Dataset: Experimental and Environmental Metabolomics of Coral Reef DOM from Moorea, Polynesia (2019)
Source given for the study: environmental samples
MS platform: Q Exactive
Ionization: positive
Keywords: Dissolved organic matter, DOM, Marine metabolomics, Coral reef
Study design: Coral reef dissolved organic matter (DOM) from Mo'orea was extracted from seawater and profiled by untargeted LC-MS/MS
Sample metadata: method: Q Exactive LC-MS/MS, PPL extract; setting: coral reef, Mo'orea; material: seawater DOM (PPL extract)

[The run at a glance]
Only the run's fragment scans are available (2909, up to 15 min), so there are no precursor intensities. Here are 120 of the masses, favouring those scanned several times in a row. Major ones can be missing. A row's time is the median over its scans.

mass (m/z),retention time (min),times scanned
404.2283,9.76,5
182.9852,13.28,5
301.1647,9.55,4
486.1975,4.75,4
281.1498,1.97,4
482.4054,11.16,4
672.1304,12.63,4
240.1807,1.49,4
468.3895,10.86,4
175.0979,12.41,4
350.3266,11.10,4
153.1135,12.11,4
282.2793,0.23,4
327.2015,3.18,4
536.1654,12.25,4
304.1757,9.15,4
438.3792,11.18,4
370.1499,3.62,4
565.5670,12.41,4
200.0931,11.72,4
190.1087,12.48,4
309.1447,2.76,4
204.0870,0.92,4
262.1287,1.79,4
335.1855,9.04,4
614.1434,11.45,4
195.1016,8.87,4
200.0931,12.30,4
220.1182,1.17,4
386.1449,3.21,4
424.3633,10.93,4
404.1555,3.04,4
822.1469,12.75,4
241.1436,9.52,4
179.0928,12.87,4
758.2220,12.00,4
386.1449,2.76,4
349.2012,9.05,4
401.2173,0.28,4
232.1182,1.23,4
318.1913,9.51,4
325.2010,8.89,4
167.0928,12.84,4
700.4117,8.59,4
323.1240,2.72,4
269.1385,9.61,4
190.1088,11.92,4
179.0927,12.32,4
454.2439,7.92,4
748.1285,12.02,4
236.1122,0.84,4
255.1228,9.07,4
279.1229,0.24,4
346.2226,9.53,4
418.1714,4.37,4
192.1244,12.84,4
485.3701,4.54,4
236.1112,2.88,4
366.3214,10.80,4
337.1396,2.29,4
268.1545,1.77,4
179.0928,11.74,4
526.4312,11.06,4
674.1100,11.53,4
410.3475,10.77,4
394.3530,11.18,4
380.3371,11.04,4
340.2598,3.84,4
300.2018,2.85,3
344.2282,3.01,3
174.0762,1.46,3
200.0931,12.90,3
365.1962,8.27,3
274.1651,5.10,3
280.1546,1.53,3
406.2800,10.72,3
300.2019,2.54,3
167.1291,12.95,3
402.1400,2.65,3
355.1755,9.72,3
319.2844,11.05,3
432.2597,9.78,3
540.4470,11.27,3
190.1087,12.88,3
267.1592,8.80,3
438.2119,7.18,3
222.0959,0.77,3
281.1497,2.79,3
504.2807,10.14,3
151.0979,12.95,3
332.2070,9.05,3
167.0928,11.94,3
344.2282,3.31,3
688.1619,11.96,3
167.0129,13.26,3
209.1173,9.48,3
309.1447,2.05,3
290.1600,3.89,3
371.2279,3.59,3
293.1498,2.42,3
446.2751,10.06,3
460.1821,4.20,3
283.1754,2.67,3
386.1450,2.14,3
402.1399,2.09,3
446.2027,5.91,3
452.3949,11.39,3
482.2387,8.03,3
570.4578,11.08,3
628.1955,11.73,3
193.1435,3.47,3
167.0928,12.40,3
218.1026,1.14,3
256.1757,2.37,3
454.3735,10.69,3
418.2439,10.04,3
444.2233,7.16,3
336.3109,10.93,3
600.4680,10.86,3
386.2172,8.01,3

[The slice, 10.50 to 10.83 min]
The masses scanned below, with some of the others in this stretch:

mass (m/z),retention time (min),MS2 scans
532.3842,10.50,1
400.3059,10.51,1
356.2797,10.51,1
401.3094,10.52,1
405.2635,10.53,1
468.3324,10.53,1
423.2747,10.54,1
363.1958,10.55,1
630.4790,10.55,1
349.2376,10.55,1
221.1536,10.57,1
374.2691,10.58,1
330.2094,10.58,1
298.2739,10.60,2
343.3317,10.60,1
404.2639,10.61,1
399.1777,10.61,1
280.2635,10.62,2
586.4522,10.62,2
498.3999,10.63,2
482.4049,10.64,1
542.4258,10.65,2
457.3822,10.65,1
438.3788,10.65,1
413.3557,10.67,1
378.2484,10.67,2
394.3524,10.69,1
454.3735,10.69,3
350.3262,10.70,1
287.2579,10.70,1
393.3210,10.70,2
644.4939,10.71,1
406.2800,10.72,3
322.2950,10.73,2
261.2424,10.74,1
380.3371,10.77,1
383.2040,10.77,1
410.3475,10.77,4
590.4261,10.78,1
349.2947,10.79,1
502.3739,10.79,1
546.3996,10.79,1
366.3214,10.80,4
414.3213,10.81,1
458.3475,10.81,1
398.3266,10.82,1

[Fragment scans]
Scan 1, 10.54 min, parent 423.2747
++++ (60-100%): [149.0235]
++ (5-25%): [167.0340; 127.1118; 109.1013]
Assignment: Ion formula probably C24H39O6+.
Fragment ions:
167.0340 = C8H7O4+
149.0235 = C8H5O3+
127.1118 = C8H15O+
109.1013 = C8H13+

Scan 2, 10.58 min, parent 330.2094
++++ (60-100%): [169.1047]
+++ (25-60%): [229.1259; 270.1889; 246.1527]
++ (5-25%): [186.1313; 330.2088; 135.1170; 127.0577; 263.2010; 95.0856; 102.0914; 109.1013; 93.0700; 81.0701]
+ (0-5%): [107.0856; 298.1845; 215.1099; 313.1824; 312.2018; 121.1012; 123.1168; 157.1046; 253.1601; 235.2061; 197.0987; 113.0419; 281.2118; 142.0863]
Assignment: Likely formula C17H31NO3S ([M+H]+, ion C17H32NO3S+).
Fragment ions:
330.2088 = C17H32NO3S+ precursor
313.1824 = C17H29O3S+ loss of NH3
298.1845 = C16H28NO2S+ loss of CH4O
270.1889 = C15H28NOS+ loss of C2H4O2
263.2010 = C17H27O2+
246.1527 = C12H24NO2S+ loss of C5H8O
229.1259 = C12H21O2S+ loss of C5H11NO
215.1099 = C11H19O2S+ loss of C6H13NO
186.1313 = C10H20NS+ loss of C7H12O3
169.1047 = C10H17S+ loss of C7H15NO3
135.1170 = C10H15+ loss of C7H17NO3S
127.0577 = C7H11S+
109.1013 = C8H13+
107.0856 = C8H11+
102.0914 = C5H12NO+
95.0856 = C7H11+
93.0700 = C7H9+
81.0701 = C6H9+

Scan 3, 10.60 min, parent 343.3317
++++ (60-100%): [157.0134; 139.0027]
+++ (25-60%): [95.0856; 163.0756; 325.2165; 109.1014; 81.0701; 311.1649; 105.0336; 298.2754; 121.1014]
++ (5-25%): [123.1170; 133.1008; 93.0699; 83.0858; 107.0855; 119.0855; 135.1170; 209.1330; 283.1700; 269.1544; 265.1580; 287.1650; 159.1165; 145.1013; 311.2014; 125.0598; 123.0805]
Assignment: Low-mass fragments fit 135.1170 C10H15+, 133.1008 C10H13+, 125.0598 C7H9O2+, 123.1170 C9H15+, 123.0805 C8H11O+, 121.1014 C9H13+, 119.0855 C9H11+, 109.1014 C8H13+, 107.0855 C8H11+, 95.0856 C7H11+, 93.0699 C7H9+, 83.0858 C6H11+, 81.0701 C6H9+.

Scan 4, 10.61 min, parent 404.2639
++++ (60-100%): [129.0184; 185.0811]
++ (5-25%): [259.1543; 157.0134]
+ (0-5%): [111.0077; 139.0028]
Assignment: Likely formula C20H34O7 ([M+NH4]+, ion C20H38NO7+). Likely class: Carboxylic acids and derivatives.
Fragment ions:
259.1543 = C13H23O5+ loss of C7H15NO2
185.0811 = C9H13O4+
157.0134 = C6H5O5+
129.0184 = C5H5O4+

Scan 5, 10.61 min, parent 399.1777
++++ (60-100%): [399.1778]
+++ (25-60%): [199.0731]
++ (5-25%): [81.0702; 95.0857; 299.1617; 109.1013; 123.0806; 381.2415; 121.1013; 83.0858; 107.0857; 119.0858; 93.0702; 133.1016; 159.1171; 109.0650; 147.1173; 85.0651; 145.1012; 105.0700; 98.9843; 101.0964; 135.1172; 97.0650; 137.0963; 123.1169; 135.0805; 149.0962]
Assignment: Ion formula probably C21H28NaO6+. A better scan would help confirm this.
Fragment ions:
399.1778 = C21H28NaO6+ precursor
299.1617 = C17H24NaO3+ loss of C4H4O3
199.0731 = C11H12NaO2+
159.1171 = C12H15+
149.0962 = C10H13O+
147.1173 = C11H15+
145.1012 = C11H13+
137.0963 = C9H13O+
135.1172 = C10H15+
135.0805 = C9H11O+
133.1016 = C10H13+
123.1169 = C9H15+
123.0806 = C8H11O+
121.1013 = C9H13+
119.0858 = C9H11+
109.1013 = C8H13+
109.0650 = C7H9O+
107.0857 = C8H11+
105.0700 = C8H9+
101.0964 = C6H13O+
97.0650 = C6H9O+
95.0857 = C7H11+
93.0702 = C7H9+
85.0651 = C5H9O+
83.0858 = C6H11+
81.0702 = C6H9+

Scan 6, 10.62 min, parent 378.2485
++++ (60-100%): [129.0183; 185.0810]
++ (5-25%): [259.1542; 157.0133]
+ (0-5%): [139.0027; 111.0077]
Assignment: Level 2: Tributyl citrate | C18H32O7 | [M+NH4]+ | CCCCOC(=O)CC(O)(CC(=O)OCCCC)C(=O)OCCCC. (Carboxylic acids and derivatives).
Fragment ions:
259.1542 = C13H23O5+ loss of C5H13NO2
185.0810 = C9H13O4+
157.0133 = C6H5O5+
129.0183 = C5H5O4+
111.0077 = C5H3O3+

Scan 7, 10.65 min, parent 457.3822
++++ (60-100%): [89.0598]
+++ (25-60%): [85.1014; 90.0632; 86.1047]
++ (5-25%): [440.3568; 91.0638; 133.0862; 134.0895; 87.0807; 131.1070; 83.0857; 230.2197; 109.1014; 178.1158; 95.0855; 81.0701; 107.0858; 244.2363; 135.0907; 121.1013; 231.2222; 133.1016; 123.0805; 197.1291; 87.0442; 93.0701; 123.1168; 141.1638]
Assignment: Losses from the precursor: NH3 to 440.3568. Low-mass fragments fit 141.1638 C10H21+, 133.1016 C10H13+, 133.0862 C6H13O3+, 131.1070 C7H15O2+, 123.1168 C9H15+, 123.0805 C8H11O+, 121.1013 C9H13+, 109.1014 C8H13+, 107.0858 C8H11+, 95.0855 C7H11+, 93.0701 C7H9+, 89.0598 C4H9O2+, 87.0807 C5H11O+, 87.0442 C4H7O2+, 85.1014 C6H13+, 83.0857 C6H11+, 81.0701 C6H9+. Possible markers: 133.0862 (polyethylene glycol unit), 89.0598 (polyethylene glycol unit).

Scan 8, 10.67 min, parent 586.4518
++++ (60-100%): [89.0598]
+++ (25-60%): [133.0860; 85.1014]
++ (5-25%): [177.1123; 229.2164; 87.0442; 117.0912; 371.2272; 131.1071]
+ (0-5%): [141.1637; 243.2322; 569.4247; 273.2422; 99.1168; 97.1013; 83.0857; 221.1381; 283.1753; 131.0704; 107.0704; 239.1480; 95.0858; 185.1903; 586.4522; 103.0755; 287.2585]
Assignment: Tentatively CCCCCCCCCCCOCCOCCOCCOCCOCCOCCOCCOCCOCCO or a related isomer (C29H60O10, [M+NH4]+). Likely class: Organooxygen compounds.
Fragment ions:
586.4522 = C29H64NO10+ precursor
569.4247 = C29H61O10+ loss of NH3
371.2272 = C16H35O9+
243.2322 = C15H31O2+
229.2164 = C14H29O2+
177.1123 = C8H17O4+
141.1637 = C10H21+
133.0860 = C6H13O3+
131.1071 = C7H15O2+
117.0912 = C6H13O2+
89.0598 = C4H9O2+
87.0442 = C4H7O2+
85.1014 = C6H13+

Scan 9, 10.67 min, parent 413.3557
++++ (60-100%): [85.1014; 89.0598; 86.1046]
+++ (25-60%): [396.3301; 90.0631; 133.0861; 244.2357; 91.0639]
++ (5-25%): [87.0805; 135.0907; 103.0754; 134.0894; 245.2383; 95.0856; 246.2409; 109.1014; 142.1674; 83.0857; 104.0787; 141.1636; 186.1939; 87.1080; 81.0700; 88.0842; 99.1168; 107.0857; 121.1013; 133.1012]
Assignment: Losses from the precursor: NH3 to 396.3301. Low-mass fragments fit 141.1636 C10H21+, 133.1012 C10H13+, 133.0861 C6H13O3+, 121.1013 C9H13+, 109.1014 C8H13+, 107.0857 C8H11+, 103.0754 C5H11O2+, 99.1168 C7H15+, 95.0856 C7H11+, 89.0598 C4H9O2+, 87.0805 C5H11O+, 85.1014 C6H13+, 83.0857 C6H11+, 81.0700 C6H9+. Possible markers: 133.0861 (polyethylene glycol unit), 89.0598 (polyethylene glycol unit).

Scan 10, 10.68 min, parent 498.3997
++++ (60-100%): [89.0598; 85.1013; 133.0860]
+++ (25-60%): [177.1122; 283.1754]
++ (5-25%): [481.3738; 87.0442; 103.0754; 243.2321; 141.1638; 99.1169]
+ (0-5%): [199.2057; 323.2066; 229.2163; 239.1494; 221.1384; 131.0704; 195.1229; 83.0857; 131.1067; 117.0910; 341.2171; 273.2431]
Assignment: Tentatively CCCCCCCCCCCOCCOCCOCCOCCOCCOCCOCCO or a related isomer (C25H52O8, [M+NH4]+). Likely class: Organooxygen compounds.
Fragment ions:
481.3738 = C25H53O8+ loss of NH3
283.1754 = C12H27O7+
243.2321 = C15H31O2+
199.2057 = C13H27O+
177.1122 = C8H17O4+
141.1638 = C10H21+
133.0860 = C6H13O3+
103.0754 = C5H11O2+
99.1169 = C7H15+
89.0598 = C4H9O2+
87.0442 = C4H7O2+
85.1013 = C6H13+

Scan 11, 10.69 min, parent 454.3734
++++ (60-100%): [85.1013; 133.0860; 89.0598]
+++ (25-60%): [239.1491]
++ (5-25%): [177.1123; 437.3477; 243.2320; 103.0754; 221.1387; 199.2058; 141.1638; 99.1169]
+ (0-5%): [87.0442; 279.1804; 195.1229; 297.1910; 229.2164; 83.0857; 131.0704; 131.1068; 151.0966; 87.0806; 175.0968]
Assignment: Likely formula C23H48O7 ([M+NH4]+, ion C23H52NO7+). Likely class: Organooxygen compounds.
Fragment ions:
437.3477 = C23H49O7+ loss of NH3
243.2320 = C15H31O2+
239.1491 = C10H23O6+
221.1387 = C10H21O5+
199.2058 = C13H27O+
195.1229 = C8H19O5+
177.1123 = C8H17O4+
141.1638 = C10H21+
133.0860 = C6H13O3+
103.0754 = C5H11O2+
99.1169 = C7H15+
89.0598 = C4H9O2+
87.0442 = C4H7O2+
85.1013 = C6H13+
Possible structures for C23H48O7 [M+NH4]+ (probability):
CCCCCCCCCCCOCCOCCOCCOCCOCCOCCO 0.10
CCCCCCCCCCOCC(C)OCCOCCOCCOCCOCCO (in silico) 0.10
not listed 0.80

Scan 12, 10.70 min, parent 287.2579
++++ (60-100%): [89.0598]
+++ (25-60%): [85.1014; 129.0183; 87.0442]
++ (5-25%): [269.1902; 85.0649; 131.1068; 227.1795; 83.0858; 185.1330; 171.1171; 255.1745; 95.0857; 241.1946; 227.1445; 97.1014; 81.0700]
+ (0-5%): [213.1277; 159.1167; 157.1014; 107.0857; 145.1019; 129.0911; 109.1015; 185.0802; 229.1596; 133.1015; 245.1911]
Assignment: Ion formula probably C17H35O3+.
Fragment ions:
133.1015 = C10H13+
131.1068 = C7H15O2+ loss of C10H20O
129.0911 = C7H13O2+ loss of C10H22O
109.1015 = C8H13+
107.0857 = C8H11+
97.1014 = C7H13+ loss of C10H22O3
95.0857 = C7H11+
87.0442 = C4H7O2+
85.1014 = C6H13+
85.0649 = C5H9O+
83.0858 = C6H11+
81.0700 = C6H9+
Possible structures for C17H34O3 [M+H]+ (probability):
1-[2-(2-prop-2-enoxyethoxy)ethoxy]decane, C=CCOCCOCCOCCCCCCCCCC 0.44
not listed 0.56

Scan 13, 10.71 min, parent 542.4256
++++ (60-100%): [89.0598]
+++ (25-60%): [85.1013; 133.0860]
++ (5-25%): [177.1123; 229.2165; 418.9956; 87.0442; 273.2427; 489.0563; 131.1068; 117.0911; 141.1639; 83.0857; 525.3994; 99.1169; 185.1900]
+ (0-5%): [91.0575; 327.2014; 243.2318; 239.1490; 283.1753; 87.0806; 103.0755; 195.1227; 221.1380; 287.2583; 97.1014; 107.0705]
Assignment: Tentatively CCCCCCCCCCCOCCOCCOCCOCCOCCOCCOCCOCCO or a related isomer (C27H56O9, [M+NH4]+). Likely class: Organooxygen compounds.
Fragment ions:
525.3994 = C27H57O9+ loss of NH3
327.2014 = C14H31O8+
273.2427 = C16H33O3+
243.2318 = C15H31O2+
229.2165 = C14H29O2+
185.1900 = C12H25O+
177.1123 = C8H17O4+
141.1639 = C10H21+
133.0860 = C6H13O3+
131.1068 = C7H15O2+
117.0911 = C6H13O2+
99.1169 = C7H15+
89.0598 = C4H9O2+
87.0442 = C4H7O2+
85.1013 = C6H13+
83.0857 = C6H11+

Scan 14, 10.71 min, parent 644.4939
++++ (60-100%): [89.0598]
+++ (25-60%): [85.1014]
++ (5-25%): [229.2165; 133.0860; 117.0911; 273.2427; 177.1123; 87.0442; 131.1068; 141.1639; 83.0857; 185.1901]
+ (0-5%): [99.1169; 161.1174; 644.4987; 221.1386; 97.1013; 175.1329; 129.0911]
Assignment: Tentatively CCCCCCCCCCCCOCCOCCOCCOCCOCCOCCOCCOCCOCCOCCO or a related isomer (C32H66O11, [M+NH4]+). Likely class: Organooxygen compounds.
Fragment ions:
644.4987 = C32H70NO11+ precursor
273.2427 = C16H33O3+
229.2165 = C14H29O2+
185.1901 = C12H25O+
177.1123 = C8H17O4+
141.1639 = C10H21+
133.0860 = C6H13O3+
131.1068 = C7H15O2+
117.0911 = C6H13O2+
99.1169 = C7H15+
89.0598 = C4H9O2+
87.0442 = C4H7O2+
85.1014 = C6H13+
83.0857 = C6H11+

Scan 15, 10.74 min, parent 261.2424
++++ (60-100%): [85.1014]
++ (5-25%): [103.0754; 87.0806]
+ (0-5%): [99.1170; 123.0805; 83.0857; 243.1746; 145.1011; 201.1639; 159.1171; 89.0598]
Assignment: Likely formula C15H32O3 ([M+H]+, ion C15H33O3+).
Fragment ions:
103.0754 = C5H11O2+ loss of C10H22O
99.1170 = C7H15+ loss of C8H18O3
87.0806 = C5H11O+ loss of C10H22O2
85.1014 = C6H13+ loss of C9H20O3
Possible structures for C15H32O3 [M+H]+ (probability):
CCCCCCCCCCOCCOCC(C)O (in silico) 0.12
not listed 0.88

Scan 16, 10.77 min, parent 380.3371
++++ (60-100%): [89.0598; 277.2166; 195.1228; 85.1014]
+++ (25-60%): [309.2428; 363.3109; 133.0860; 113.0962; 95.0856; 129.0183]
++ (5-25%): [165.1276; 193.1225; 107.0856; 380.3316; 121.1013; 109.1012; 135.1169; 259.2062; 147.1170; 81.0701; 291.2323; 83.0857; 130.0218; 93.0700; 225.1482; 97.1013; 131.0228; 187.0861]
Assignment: Likely 3,6,9,12-Tetraoxatetracosan-1-ol, CCCCCCCCCCCCOCCOCCOCCOCCO or a close isomer (C20H42O5, [M+NH4]+). Likely class: Organooxygen compounds.
Fragment ions:
363.3109 = C20H43O5+ loss of NH3
195.1228 = C8H19O5+ loss of C12H27N
165.1276 = C11H17O+
147.1170 = C11H15+
135.1169 = C10H15+
121.1013 = C9H13+
113.0962 = C7H13O+
109.1012 = C8H13+
107.0856 = C8H11+
97.1013 = C7H13+
95.0856 = C7H11+
93.0700 = C7H9+
85.1014 = C6H13+
83.0857 = C6H11+
81.0701 = C6H9+
Possible structures for C20H42O5 [M+NH4]+ (probability):
3,6,9,12-Tetraoxatetracosan-1-ol, CCCCCCCCCCCCOCCOCCOCCOCCO 0.37
not listed 0.63

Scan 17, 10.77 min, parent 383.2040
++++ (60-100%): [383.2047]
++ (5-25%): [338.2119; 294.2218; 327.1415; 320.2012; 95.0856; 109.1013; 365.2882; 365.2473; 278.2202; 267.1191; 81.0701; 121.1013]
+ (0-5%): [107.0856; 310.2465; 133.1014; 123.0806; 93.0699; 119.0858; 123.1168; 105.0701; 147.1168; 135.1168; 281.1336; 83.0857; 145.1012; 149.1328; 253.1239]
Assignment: Ion formula probably C18H32NaO7+. A better scan would help confirm this.
Fragment ions:
383.2047 = C18H32NaO7+ precursor
327.1415 = C14H24NaO7+ loss of C4H8
149.1328 = C11H17+
147.1168 = C11H15+
145.1012 = C11H13+
135.1168 = C10H15+
133.1014 = C10H13+
123.1168 = C9H15+
123.0806 = C8H11O+
121.1013 = C9H13+
119.0858 = C9H11+
109.1013 = C8H13+
107.0856 = C8H11+
105.0701 = C8H9+
95.0856 = C7H11+
93.0699 = C7H9+
83.0857 = C6H11+
81.0701 = C6H9+

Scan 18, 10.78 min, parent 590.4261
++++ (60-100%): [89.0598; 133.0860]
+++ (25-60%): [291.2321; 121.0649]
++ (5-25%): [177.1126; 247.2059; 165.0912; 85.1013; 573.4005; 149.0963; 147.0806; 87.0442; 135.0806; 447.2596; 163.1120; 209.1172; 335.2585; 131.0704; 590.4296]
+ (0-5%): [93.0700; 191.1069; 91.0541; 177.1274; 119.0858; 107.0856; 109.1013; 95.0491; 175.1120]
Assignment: Tentatively CCCCCCCCCc1ccc(OCCOCCOCCOCCOCCOCCOCCOCCO)cc1 or a related isomer (C31H56O9, [M+NH4]+). Likely class: Phenol ethers.
Fragment ions:
590.4296 = C31H60NO9+ precursor
573.4005 = C31H57O9+ loss of NH3
447.2596 = C22H39O9+ loss of C9H21N
291.2321 = C19H31O2+
247.2059 = C17H27O+
209.1172 = C12H17O3+
165.0912 = C10H13O2+
163.1120 = C11H15O+
149.0963 = C10H13O+
147.0806 = C10H11O+
135.0806 = C9H11O+
131.0704 = C6H11O3+
121.0649 = C8H9O+
93.0700 = C7H9+
87.0442 = C4H7O2+
85.1013 = C6H13+
Possible structures for C31H56O9 [M+NH4]+ (probability):
CCCCCCCCCc1ccc(OCCOCCOCCOCCOCCOCCOCCOCCO)cc1 0.30
CCCCCCC(C)(C)c1ccc(OCCOCCOCCOCCOCCOCCOCCOCCO)cc1 0.20
not listed 0.50

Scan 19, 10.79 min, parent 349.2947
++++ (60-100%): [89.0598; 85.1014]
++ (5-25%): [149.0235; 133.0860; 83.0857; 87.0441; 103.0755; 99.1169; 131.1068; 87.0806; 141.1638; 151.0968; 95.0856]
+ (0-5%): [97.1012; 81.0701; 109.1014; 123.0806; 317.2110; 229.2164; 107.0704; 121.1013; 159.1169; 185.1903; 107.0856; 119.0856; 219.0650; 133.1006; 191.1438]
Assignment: Likely formula C19H40O5 ([M+H]+, ion C19H41O5+). Likely class: Organooxygen compounds.
Fragment ions:
151.0968 = C6H15O4+ loss of C13H26O
141.1638 = C10H21+
131.1068 = C7H15O2+
123.0806 = C8H11O+
109.1014 = C8H13+
103.0755 = C5H11O2+
99.1169 = C7H15+
97.1012 = C7H13+
95.0856 = C7H11+
87.0806 = C5H11O+
87.0441 = C4H7O2+
85.1014 = C6H13+
83.0857 = C6H11+
81.0701 = C6H9+
Possible structures for C19H40O5 [M+H]+ (probability):
CCCCCCCCCCOCCOCCOCCOCC(C)O (in silico) 0.08
CCCCCCCCCCOCC(C)OCCOCCOCCO (in silico) 0.03
CCCCCCCCCCOCCOCCOCCOCCCO (in silico) 0.03
not listed 0.86

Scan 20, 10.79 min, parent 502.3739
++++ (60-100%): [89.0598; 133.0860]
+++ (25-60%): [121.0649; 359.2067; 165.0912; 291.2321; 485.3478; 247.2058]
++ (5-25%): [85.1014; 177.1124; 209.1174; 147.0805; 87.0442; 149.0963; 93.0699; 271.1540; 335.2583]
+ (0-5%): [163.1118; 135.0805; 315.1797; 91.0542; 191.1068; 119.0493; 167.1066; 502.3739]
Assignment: Likely formula C27H48O7 ([M+NH4]+, ion C27H52NO7+). Likely class: Benzene and substituted derivatives.
Fragment ions:
502.3739 = C27H52NO7+ precursor
485.3478 = C27H49O7+ loss of NH3
359.2067 = C18H31O7+ loss of C9H21N
271.1540 = C14H23O5+
247.2058 = C17H27O+
209.1174 = C12H17O3+
165.0912 = C10H13O2+
163.1118 = C11H15O+
149.0963 = C10H13O+
147.0805 = C10H11O+
135.0805 = C9H11O+
121.0649 = C8H9O+
93.0699 = C7H9+
87.0442 = C4H7O2+
85.1014 = C6H13+
Possible structures for C27H48O7 [M+NH4]+ (probability):
CCCCCCC(C)(C)c1ccc(OCCOCCOCCOCCOCCOCCO)cc1 0.21
CCCCCCCCCc1ccc(OCCOCCOCCOCCOCCOCCO)cc1 0.14
not listed 0.65

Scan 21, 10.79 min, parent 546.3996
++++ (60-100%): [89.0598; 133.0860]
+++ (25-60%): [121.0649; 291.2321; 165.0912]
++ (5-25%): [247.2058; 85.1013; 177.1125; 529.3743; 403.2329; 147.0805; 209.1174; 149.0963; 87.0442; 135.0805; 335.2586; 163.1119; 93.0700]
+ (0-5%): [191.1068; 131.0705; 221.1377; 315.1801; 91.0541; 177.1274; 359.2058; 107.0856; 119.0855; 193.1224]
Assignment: Tentatively CCCCCCCCCc1ccc(OCCOCCOCCOCCOCCOCCOCCO)cc1 or a related isomer (C29H52O8, [M+NH4]+). Likely class: Benzene and substituted derivatives.
Fragment ions:
529.3743 = C29H53O8+ loss of NH3
403.2329 = C20H35O8+ loss of C9H21N
291.2321 = C19H31O2+
247.2058 = C17H27O+
209.1174 = C12H17O3+
191.1068 = C12H15O2+
165.0912 = C10H13O2+
163.1119 = C11H15O+
149.0963 = C10H13O+
147.0805 = C10H11O+
135.0805 = C9H11O+
131.0705 = C6H11O3+
121.0649 = C8H9O+
93.0700 = C7H9+
87.0442 = C4H7O2+
85.1013 = C6H13+
Possible structures for C29H52O8 [M+NH4]+ (probability):
CCCCCCCCCc1ccc(OCCOCCOCCOCCOCCOCCOCCO)cc1 0.22
CCCCCCC(C)(C)c1ccc(OCCOCCOCCOCCOCCOCCOCCO)cc1 0.18
not listed 0.60

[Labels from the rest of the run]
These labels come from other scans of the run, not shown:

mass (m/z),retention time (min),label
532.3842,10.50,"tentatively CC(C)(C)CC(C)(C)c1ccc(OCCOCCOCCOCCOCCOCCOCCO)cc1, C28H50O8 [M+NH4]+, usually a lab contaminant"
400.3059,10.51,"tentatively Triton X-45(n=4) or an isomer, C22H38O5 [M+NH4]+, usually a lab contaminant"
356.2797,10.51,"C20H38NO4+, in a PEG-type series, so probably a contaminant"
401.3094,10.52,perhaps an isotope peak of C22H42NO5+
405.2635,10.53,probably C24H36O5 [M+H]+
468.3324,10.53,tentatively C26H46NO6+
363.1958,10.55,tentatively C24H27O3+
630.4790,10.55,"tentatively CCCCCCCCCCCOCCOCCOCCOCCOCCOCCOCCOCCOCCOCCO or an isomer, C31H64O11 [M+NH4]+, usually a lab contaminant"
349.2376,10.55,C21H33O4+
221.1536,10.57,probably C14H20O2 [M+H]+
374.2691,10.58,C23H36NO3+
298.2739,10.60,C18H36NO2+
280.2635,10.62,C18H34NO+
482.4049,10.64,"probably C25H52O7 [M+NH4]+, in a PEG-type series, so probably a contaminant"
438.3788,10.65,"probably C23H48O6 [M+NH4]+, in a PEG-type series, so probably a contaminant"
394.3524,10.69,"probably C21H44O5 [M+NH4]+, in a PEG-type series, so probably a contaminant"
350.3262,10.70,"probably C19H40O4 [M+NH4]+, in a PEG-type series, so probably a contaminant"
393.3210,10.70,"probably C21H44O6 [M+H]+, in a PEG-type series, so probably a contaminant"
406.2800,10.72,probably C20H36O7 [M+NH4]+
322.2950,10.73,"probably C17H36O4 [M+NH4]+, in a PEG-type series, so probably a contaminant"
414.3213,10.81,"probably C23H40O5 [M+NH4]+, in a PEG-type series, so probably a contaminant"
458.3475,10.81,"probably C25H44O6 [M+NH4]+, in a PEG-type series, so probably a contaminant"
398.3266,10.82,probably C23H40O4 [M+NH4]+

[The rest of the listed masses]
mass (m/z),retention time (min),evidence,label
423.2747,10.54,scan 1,tentatively C24H39O6+
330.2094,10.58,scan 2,probably C17H31NO3S [M+H]+
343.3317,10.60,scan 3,unknown
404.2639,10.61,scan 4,probably C20H34O7 [M+NH4]+
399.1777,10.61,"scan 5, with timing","tentatively C21H28NaO6+, though it may just be [M+K]+ of the molecule that gives 378.2484 (putatively Tributyl citrate), usually a lab contaminant"
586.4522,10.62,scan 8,"tentatively CCCCCCCCCCCOCCOCCOCCOCCOCCOCCOCCOCCOCCO or an isomer, C29H60O10 [M+NH4]+, usually a lab contaminant"
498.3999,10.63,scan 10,"tentatively CCCCCCCCCCCOCCOCCOCCOCCOCCOCCOCCO or an isomer, C25H52O8 [M+NH4]+, usually a lab contaminant"
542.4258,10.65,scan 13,"tentatively CCCCCCCCCCCOCCOCCOCCOCCOCCOCCOCCOCCO or an isomer, C27H56O9 [M+NH4]+, usually a lab contaminant"
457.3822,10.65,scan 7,unknown
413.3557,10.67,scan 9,unknown
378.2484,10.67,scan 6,"putatively Tributyl citrate, C18H32O7 [M+NH4]+, usually a lab contaminant"
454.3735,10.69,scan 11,"probably C23H48O7 [M+NH4]+, in a PEG-type series, so probably a contaminant"
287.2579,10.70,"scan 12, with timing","probably [M+H-H2O]+ of the molecule that gives 322.2950 (C17H36O4), in a PEG-type series, so probably a contaminant"
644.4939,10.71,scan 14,"tentatively CCCCCCCCCCCCOCCOCCOCCOCCOCCOCCOCCOCCOCCOCCO or an isomer, C32H66O11 [M+NH4]+, usually a lab contaminant"
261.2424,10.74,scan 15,"probably C15H32O3 [M+H]+, in a PEG-type series, so probably a contaminant"
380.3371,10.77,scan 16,"likely 3,6,9,12-Tetraoxatetracosan-1-ol or an isomer, C20H42O5 [M+NH4]+, usually a lab contaminant"
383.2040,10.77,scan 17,tentatively C18H32NaO7+
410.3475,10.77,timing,"probably [M+NH4]+ of the molecule that gives 393.3210 (C21H44O6), in a PEG-type series, so probably a contaminant"
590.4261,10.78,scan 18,"tentatively CCCCCCCCCc1ccc(OCCOCCOCCOCCOCCOCCOCCOCCO)cc1 or an isomer, C31H56O9 [M+NH4]+, usually a lab contaminant"
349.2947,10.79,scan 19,"probably C19H40O5 [M+H]+, in a PEG-type series, so probably a contaminant"
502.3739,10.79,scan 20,"probably C27H48O7 [M+NH4]+, in a PEG-type series, so probably a contaminant"
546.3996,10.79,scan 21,"tentatively CCCCCCCCCc1ccc(OCCOCCOCCOCCOCCOCCOCCO)cc1 or an isomer, C29H52O8 [M+NH4]+, usually a lab contaminant"
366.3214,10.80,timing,"probably [M+NH4]+ of the molecule that gives 349.2947 (C19H40O5), in a PEG-type series, so probably a contaminant"

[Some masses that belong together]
- At 10.70 min, 2 masses probably come from one molecule, C21H44O6, in a PEG-type series, so probably a contaminant: 393.3210 [M+H]+ and 410.3475 [M+NH4]+.
- At 10.73 min, 2 masses probably come from one molecule, C17H36O4, in a PEG-type series, so probably a contaminant: 322.2950 [M+NH4]+ and 287.2579 [M+H-H2O]+.
- At 10.79 min, 2 masses probably come from one molecule, C19H40O5, in a PEG-type series, so probably a contaminant: 349.2947 [M+H]+ and 366.3214 [M+NH4]+.